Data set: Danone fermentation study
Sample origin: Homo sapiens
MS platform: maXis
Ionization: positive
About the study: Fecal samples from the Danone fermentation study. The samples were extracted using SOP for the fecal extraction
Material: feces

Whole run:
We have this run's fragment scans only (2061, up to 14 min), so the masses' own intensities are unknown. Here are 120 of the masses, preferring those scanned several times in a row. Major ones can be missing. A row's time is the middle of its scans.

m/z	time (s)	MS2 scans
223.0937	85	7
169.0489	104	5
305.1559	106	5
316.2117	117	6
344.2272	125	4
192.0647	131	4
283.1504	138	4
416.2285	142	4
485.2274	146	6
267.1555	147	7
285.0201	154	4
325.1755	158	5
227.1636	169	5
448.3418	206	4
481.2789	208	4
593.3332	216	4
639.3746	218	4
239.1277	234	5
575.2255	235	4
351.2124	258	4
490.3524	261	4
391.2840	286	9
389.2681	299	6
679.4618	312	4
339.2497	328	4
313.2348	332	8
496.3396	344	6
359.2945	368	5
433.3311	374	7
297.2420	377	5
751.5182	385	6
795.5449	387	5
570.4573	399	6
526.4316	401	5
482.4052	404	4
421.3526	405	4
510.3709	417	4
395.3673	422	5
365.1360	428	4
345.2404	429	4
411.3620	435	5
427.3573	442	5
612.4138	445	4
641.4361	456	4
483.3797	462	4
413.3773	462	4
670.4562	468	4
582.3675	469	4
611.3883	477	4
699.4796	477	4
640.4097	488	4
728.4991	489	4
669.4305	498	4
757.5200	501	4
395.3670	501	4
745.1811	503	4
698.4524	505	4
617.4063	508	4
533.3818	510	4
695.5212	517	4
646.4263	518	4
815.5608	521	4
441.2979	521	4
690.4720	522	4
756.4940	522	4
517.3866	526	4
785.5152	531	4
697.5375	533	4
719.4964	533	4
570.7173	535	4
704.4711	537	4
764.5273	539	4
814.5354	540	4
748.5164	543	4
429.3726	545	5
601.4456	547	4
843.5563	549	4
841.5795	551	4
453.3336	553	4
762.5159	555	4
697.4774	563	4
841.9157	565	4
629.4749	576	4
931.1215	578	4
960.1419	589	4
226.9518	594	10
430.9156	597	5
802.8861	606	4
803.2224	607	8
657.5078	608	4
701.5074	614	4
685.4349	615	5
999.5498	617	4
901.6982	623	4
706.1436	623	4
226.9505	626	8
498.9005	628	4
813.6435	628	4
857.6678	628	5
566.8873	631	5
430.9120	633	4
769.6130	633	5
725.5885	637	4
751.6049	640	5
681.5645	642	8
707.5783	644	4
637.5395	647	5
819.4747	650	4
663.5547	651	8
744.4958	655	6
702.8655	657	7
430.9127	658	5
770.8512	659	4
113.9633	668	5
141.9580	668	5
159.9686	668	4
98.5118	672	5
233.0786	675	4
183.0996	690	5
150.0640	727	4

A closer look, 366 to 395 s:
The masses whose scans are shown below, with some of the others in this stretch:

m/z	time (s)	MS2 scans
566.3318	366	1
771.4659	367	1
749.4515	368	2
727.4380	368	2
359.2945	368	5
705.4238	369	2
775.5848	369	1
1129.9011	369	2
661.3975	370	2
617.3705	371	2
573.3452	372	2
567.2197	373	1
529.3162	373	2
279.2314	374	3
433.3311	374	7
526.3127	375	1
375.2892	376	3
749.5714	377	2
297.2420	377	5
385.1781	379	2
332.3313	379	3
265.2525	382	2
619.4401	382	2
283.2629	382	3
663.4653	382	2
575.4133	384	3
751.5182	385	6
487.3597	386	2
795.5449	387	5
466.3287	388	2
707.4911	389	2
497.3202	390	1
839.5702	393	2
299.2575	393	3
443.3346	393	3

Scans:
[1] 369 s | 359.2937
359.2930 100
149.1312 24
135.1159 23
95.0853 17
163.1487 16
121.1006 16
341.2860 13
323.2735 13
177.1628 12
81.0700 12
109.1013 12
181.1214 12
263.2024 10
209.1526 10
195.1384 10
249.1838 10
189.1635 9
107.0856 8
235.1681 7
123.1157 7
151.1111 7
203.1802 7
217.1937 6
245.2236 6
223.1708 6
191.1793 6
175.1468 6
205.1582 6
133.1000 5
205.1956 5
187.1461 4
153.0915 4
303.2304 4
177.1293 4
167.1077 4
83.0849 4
Ion formula C24H39O2+; adduct and structure open. (p = 1.00).
Annotated peaks: 81.0700 C6H9+; 83.0849 C6H11+; 95.0853 C7H11+; 107.0856 C8H11+; 109.1013 C8H13+; 121.1006 C9H13+; 123.1157 C9H15+; 133.1000 C10H13+; 135.1159 C10H15+; 149.1312 C11H17+; 151.1111 C10H15O+; 153.0915 C9H13O2+; 163.1487 C12H19+ (loss of C12H20O2); 175.1468 C13H19+ (loss of C11H20O2); 177.1628 C13H21+ (loss of C11H18O2); 181.1214 C11H17O2+ (loss of C13H22); 189.1635 C14H21+ (loss of C10H18O2); 191.1793 C14H23+ (loss of C10H16O2); 195.1384 C12H19O2+ (loss of C12H20); 205.1582 C14H21O+ (loss of C10H18O); 205.1956 C15H25+ (loss of C9H14O2); 209.1526 C13H21O2+ (loss of C11H18); 217.1937 C16H25+ (loss of C8H14O2); 235.1681 C15H23O2+ (loss of C9H16); 249.1838 C16H25O2+ (loss of C8H14); 303.2304 C20H31O2+ (loss of C4H8); 323.2735 C24H35+ (loss of 2 H2O); 359.2930 precursor

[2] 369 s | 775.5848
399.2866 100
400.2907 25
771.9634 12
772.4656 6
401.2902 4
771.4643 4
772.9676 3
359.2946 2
Ion formula C48H80NaO6+; adduct and structure open. This scan alone may not settle the call. (p = 0.96).
Annotated peaks: 401.2902 C22H41O6+

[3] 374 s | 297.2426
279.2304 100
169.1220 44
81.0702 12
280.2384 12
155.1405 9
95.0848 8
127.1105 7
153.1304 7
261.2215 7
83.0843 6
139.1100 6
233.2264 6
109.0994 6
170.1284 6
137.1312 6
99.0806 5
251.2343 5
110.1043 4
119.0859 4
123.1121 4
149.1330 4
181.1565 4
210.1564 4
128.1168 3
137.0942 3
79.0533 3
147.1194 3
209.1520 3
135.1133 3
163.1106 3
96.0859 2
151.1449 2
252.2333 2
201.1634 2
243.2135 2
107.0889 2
Ion formula C18H33O3+; adduct and structure open. (p = 1.00).
Annotated peaks: 81.0702 C6H9+; 83.0843 C6H11+; 95.0848 C7H11+; 99.0806 C6H11O+ (loss of C12H22O2); 119.0859 C9H11+; 127.1105 C8H15O+ (loss of C10H18O2); 137.1312 C10H17+ (loss of C8H16O3); 169.1220 C10H17O2+ (loss of C8H16O); 233.2264 C17H29+ (loss of CH2O2 + H2O); 261.2215 C18H29O+ (loss of 2 H2O); 279.2304 C18H31O2+ (loss of H2O)

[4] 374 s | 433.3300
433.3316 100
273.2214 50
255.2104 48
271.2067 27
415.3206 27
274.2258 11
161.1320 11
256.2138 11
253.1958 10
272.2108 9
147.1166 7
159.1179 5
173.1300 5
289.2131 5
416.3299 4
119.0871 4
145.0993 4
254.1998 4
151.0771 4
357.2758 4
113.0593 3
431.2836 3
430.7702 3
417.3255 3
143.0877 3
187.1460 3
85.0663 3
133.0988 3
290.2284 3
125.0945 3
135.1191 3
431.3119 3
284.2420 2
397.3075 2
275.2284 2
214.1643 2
Likely formula C27H44O4 ([M+H]+, ion C27H45O4+). (p = 0.94).
Annotated peaks: 113.0593 C6H9O2+; 147.1166 C11H15+; 161.1320 C12H17+; 255.2104 C19H27+ (loss of C8H18O4); 271.2067 C19H27O+ (loss of C8H18O3); 273.2214 C19H29O+ (loss of C8H16O3); 357.2758 C24H37O2+ (loss of C3H8O2); 397.3075 C27H41O2+ (loss of 2 H2O); 415.3206 C27H43O3+ (loss of H2O); 433.3316 precursor

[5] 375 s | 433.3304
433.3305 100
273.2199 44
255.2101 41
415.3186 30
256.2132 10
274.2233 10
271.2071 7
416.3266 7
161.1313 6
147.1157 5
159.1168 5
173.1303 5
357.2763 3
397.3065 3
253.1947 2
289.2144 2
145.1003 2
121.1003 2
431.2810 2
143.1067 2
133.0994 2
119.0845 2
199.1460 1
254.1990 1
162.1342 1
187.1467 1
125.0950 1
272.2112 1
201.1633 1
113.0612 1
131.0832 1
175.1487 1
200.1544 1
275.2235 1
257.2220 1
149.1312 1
Ion formula C27H45O4+; adduct and structure open. (p = 1.00).
Annotated peaks: 121.1003 C9H13+; 145.1003 C11H13+; 147.1157 C11H15+; 159.1168 C12H15+; 161.1313 C12H17+; 255.2101 C19H27+ (loss of C8H18O4); 273.2199 C19H29O+ (loss of C8H16O3); 289.2144 C19H29O2+ (loss of C8H16O2); 357.2763 C24H37O2+ (loss of C3H8O2); 397.3065 C27H41O2+ (loss of 2 H2O); 415.3186 C27H43O3+ (loss of H2O); 416.3266 C27H44O3+•; 433.3305 precursor

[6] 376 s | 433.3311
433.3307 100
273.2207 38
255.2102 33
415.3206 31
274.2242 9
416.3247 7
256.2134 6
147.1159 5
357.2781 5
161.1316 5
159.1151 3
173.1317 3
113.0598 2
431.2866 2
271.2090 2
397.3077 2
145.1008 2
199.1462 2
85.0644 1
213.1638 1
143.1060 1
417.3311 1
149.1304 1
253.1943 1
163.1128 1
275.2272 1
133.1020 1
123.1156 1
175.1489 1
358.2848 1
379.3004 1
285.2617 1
Ion formula C27H45O4+; adduct and structure open. (p = 1.00).
Annotated peaks: 113.0598 C6H9O2+; 145.1008 C11H13+; 147.1159 C11H15+; 161.1316 C12H17+; 173.1317 C13H17+; 255.2102 C19H27+ (loss of C8H18O4); 273.2207 C19H29O+ (loss of C8H16O3); 357.2781 C24H37O2+ (loss of C3H8O2); 397.3077 C27H41O2+ (loss of 2 H2O); 415.3206 C27H43O3+ (loss of H2O); 433.3307 precursor

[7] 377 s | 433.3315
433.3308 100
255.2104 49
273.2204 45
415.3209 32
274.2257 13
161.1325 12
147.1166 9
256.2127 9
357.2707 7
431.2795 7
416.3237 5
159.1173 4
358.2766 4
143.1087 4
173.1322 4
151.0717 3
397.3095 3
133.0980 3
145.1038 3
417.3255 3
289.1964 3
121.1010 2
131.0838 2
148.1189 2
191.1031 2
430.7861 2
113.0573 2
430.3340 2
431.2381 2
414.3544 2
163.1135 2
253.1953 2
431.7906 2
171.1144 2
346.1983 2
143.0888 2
Likely formula C27H44O4 ([M+H]+, ion C27H45O4+). (p = 0.95).
Annotated peaks: 121.1010 C9H13+; 147.1166 C11H15+; 159.1173 C12H15+; 161.1325 C12H17+; 173.1322 C13H17+; 255.2104 C19H27+ (loss of C8H18O4); 273.2204 C19H29O+ (loss of C8H16O3); 397.3095 C27H41O2+ (loss of 2 H2O); 415.3209 C27H43O3+ (loss of H2O); 433.3308 precursor

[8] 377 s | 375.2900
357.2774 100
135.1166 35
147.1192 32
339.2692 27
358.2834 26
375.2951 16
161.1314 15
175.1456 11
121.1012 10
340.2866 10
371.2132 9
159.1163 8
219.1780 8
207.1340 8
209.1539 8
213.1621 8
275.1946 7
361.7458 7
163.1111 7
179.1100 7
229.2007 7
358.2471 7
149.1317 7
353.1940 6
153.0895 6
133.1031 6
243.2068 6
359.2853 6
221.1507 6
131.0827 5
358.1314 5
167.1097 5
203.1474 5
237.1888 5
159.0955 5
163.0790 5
Ion formula C24H39O3+; adduct and structure open. (p = 1.00). Likely class: Steroids and steroid derivatives.
Annotated peaks: 121.1012 C9H13+; 135.1166 C10H15+; 149.1317 C11H17+; 159.1163 C12H15+; 161.1314 C12H17+; 163.1111 C11H15O+; 209.1539 C13H21O2+ (loss of C11H18O); 213.1621 C16H21+ (loss of C8H18O3); 339.2692 C24H35O+ (loss of 2 H2O); 357.2774 C24H37O2+ (loss of H2O)

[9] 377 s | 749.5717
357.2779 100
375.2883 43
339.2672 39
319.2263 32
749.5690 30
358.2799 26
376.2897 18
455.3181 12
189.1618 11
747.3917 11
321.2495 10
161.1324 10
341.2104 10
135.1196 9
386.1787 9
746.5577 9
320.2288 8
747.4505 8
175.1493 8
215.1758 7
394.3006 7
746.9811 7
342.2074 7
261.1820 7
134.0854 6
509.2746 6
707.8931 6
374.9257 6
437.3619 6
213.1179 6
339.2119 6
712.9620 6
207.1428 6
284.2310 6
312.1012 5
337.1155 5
Ion formula C48H77O6+; adduct and structure open. (p = 0.94).
Annotated peaks: 161.1324 C12H17+; 319.2263 C20H31O3+; 339.2119 C26H27+; 339.2672 C24H35O+; 341.2104 C22H29O3+; 357.2779 C24H37O2+; 375.2883 C24H39O3+; 437.3619 C27H49O4+; 749.5690 precursor

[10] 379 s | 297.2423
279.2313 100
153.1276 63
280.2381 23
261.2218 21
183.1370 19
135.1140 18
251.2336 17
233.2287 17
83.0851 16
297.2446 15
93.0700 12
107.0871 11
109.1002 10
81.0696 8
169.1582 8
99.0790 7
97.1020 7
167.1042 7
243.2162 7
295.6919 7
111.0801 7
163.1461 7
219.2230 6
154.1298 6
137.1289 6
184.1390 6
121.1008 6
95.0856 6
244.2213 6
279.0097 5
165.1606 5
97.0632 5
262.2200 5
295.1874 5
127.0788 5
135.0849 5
Ion formula C18H33O3+; adduct and structure open. (p = 1.00).
Annotated peaks: 81.0696 C6H9+; 83.0851 C6H11+; 93.0700 C7H9+; 95.0856 C7H11+; 109.1002 C8H13+ (loss of C10H20O3); 111.0801 C7H11O+ (loss of C11H22O2); 121.1008 C9H13+ (loss of C9H20O3); 153.1276 C10H17O+ (loss of C8H16O2); 169.1582 C11H21O+ (loss of C7H12O2); 183.1370 C11H19O2+ (loss of C7H14O); 261.2218 C18H29O+ (loss of 2 H2O); 279.2313 C18H31O2+ (loss of H2O); 297.2446 precursor

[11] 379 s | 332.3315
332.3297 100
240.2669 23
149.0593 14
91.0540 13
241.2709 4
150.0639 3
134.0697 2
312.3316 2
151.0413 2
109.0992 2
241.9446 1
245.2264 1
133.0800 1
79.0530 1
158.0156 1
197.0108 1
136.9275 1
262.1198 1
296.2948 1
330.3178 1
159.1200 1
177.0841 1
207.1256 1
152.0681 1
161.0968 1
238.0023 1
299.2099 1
Ion formula C23H42N+; adduct and structure open. (p = 1.00).
Annotated peaks: 79.0530 C6H7+; 91.0540 C7H7+; 240.2669 C16H34N+ (loss of C7H8); 245.2264 C18H29+ (loss of C5H13N); 332.3297 precursor

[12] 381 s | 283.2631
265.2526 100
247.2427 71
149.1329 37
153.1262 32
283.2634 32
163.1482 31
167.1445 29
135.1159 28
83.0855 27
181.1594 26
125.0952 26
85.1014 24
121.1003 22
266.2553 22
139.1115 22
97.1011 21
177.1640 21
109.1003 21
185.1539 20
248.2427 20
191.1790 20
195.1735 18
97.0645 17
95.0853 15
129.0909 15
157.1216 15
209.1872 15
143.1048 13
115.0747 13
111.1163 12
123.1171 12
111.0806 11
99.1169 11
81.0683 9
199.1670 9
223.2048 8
Ion formula C18H35O2+; adduct and structure open. (p = 1.00).
Annotated peaks: 83.0855 C6H11+; 85.1014 C6H13+ (loss of C12H22O2); 95.0853 C7H11+ (loss of C11H24O2); 97.0645 C6H9O+ (loss of C12H26O); 97.1011 C7H13+ (loss of C11H22O2); 99.1169 C7H15+ (loss of C11H20O2); 109.1003 C8H13+ (loss of C10H22O2); 111.0806 C7H11O+ (loss of C11H24O); 111.1163 C8H15+ (loss of C10H20O2); 115.0747 C6H11O2+ (loss of C12H24); 121.1003 C9H13+; 123.1171 C9H15+ (loss of C9H20O2); 125.0952 C8H13O+ (loss of C10H22O); 129.0909 C7H13O2+ (loss of C11H22); 135.1159 C10H15+; 139.1115 C9H15O+ (loss of C9H20O); 149.1329 C11H17+; 153.1262 C10H17O+ (loss of C8H18O); 157.1216 C9H17O2+ (loss of C9H18); 185.1539 C11H21O2+ (loss of C7H14); 195.1735 C13H23O+ (loss of C5H12O); 223.2048 C15H27O+ (loss of C3H8O); 247.2427 C18H31+ (loss of 2 H2O); 265.2526 C18H33O+ (loss of H2O); 283.2634 precursor

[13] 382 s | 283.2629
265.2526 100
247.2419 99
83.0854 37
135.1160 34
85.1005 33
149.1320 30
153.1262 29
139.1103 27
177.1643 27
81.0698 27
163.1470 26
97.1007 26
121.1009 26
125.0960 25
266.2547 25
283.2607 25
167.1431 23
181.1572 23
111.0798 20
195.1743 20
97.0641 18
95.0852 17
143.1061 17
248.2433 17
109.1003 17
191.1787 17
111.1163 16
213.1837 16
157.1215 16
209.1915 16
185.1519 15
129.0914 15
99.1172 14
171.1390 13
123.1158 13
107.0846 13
Ion formula C18H35O2+; adduct and structure open. (p = 1.00).
Annotated peaks: 81.0698 C6H9+; 83.0854 C6H11+; 85.1005 C6H13+ (loss of C12H22O2); 95.0852 C7H11+ (loss of C11H24O2); 97.0641 C6H9O+ (loss of C12H26O); 97.1007 C7H13+ (loss of C11H22O2); 99.1172 C7H15+ (loss of C11H20O2); 107.0846 C8H11+; 109.1003 C8H13+ (loss of C10H22O2); 111.0798 C7H11O+ (loss of C11H24O); 111.1163 C8H15+ (loss of C10H20O2); 121.1009 C9H13+; 123.1158 C9H15+ (loss of C9H20O2); 125.0960 C8H13O+ (loss of C10H22O); 129.0914 C7H13O2+ (loss of C11H22); 135.1160 C10H15+; 139.1103 C9H15O+ (loss of C9H20O); 143.1061 C8H15O2+ (loss of C10H20); 149.1320 C11H17+; 153.1262 C10H17O+ (loss of C8H18O); 157.1215 C9H17O2+ (loss of C9H18); 167.1431 C11H19O+ (loss of C7H16O); 181.1572 C12H21O+ (loss of C6H14O); 185.1519 C11H21O2+ (loss of C7H14); 195.1743 C13H23O+ (loss of C5H12O); 213.1837 C13H25O2+ (loss of C5H10); 247.2419 C18H31+ (loss of 2 H2O); 265.2526 C18H33O+ (loss of H2O); 283.2607 precursor

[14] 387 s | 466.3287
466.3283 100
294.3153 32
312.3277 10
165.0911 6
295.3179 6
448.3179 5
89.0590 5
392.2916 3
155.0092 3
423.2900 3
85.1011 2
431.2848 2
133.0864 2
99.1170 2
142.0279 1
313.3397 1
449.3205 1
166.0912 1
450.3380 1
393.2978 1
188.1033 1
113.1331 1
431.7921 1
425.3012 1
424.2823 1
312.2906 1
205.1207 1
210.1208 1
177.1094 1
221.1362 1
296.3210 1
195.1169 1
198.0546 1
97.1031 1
Likely formula C23H48NO6P ([M+H]+, ion C23H49NO6P+). (p = 0.91).
Chance of each structure for C23H48NO6P [M+H]+: CCCCCCCCC=CCCCCCCCCNCCOP(=O)(O)OCC(O)CO (in silico) (0.09); none of these (0.91)
Annotated peaks: 85.1011 C6H13+; 99.1170 C7H15+; 155.0092 C3H8O5P+; 165.0911 C10H13O2+; 294.3153 C20H40N+ (loss of C3H9O6P); 392.2916 C20H43NO4P+ (loss of C3H6O2); 448.3179 C23H47NO5P+ (loss of H2O); 466.3283 precursor

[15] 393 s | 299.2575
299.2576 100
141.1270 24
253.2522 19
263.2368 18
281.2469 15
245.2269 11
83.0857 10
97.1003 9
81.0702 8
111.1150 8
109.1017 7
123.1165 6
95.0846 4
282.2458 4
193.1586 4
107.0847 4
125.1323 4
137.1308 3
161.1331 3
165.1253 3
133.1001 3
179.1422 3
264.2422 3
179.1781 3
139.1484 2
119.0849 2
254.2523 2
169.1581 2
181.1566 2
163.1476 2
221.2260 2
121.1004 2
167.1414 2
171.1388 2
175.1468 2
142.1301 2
Ion formula C18H35O3+; adduct and structure open. (p = 1.00).
Annotated peaks: 81.0702 C6H9+; 83.0857 C6H11+; 95.0846 C7H11+; 97.1003 C7H13+; 107.0847 C8H11+; 109.1017 C8H13+ (loss of C10H22O3); 119.0849 C9H11+; 121.1004 C9H13+; 123.1165 C9H15+ (loss of C9H20O3); 125.1323 C9H17+ (loss of C9H18O3); 133.1001 C10H13+; 139.1484 C10H19+ (loss of C8H16O3); 141.1270 C9H17O+ (loss of C9H18O2); 163.1476 C12H19+; 167.1414 C11H19O+ (loss of C7H16O2); 169.1581 C11H21O+ (loss of C7H14O2); 179.1781 C13H23+ (loss of C5H12O3); 221.2260 C16H29+ (loss of C2H6O3); 245.2269 C18H29+ (loss of 3 H2O); 253.2522 C17H33O+ (loss of CH2O2); 263.2368 C18H31O+ (loss of 2 H2O); 281.2469 C18H33O2+ (loss of H2O); 299.2576 precursor

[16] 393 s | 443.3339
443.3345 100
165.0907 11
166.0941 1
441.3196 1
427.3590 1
Likely formula C23H48O6 ([M+Na]+, ion C23H48NaO6+). Another ion of the same compound would help confirm this. (p = 0.90).
Annotated peaks: 165.0907 C10H13O2+; 443.3345 precursor

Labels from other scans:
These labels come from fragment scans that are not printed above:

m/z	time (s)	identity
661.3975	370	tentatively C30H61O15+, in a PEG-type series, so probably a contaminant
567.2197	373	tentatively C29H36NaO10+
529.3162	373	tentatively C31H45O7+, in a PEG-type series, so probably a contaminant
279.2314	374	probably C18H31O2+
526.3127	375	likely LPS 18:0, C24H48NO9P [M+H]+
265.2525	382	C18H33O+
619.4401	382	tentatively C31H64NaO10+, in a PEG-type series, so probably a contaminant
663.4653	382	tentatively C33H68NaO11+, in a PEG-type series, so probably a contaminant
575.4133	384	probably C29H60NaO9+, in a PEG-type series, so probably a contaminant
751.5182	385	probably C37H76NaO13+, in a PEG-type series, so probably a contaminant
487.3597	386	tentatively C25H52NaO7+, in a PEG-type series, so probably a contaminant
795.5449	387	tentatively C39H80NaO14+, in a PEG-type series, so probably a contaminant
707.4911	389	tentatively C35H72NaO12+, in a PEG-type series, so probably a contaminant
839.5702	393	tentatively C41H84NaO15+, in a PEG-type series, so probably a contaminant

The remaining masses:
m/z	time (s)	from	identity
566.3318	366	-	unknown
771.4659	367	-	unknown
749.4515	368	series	probably a PEG-type polymer or detergent, in a series 44.026 Da apart in neutral mass
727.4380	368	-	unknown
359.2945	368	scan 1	C24H39O2+
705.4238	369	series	probably a PEG-type polymer or detergent, in a series 44.026 Da apart in neutral mass
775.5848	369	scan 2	probably C48H80NaO6+
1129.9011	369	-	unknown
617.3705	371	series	probably a PEG-type polymer or detergent, in a series 44.026 Da apart in neutral mass
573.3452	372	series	probably a PEG-type polymer or detergent, in a series 44.026 Da apart in neutral mass
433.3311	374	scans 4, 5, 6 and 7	probably C27H44O4 [M+H]+
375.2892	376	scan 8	C24H39O3+
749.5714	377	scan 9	C48H77O6+
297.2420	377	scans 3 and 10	C18H33O3+
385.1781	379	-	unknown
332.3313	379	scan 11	C23H42N+
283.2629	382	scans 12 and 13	C18H35O2+
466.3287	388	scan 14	probably C23H48NO6P [M+H]+
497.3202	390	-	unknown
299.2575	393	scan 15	C18H35O3+
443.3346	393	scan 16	probably C23H48O6 [M+Na]+, in a PEG-type series, so probably a contaminant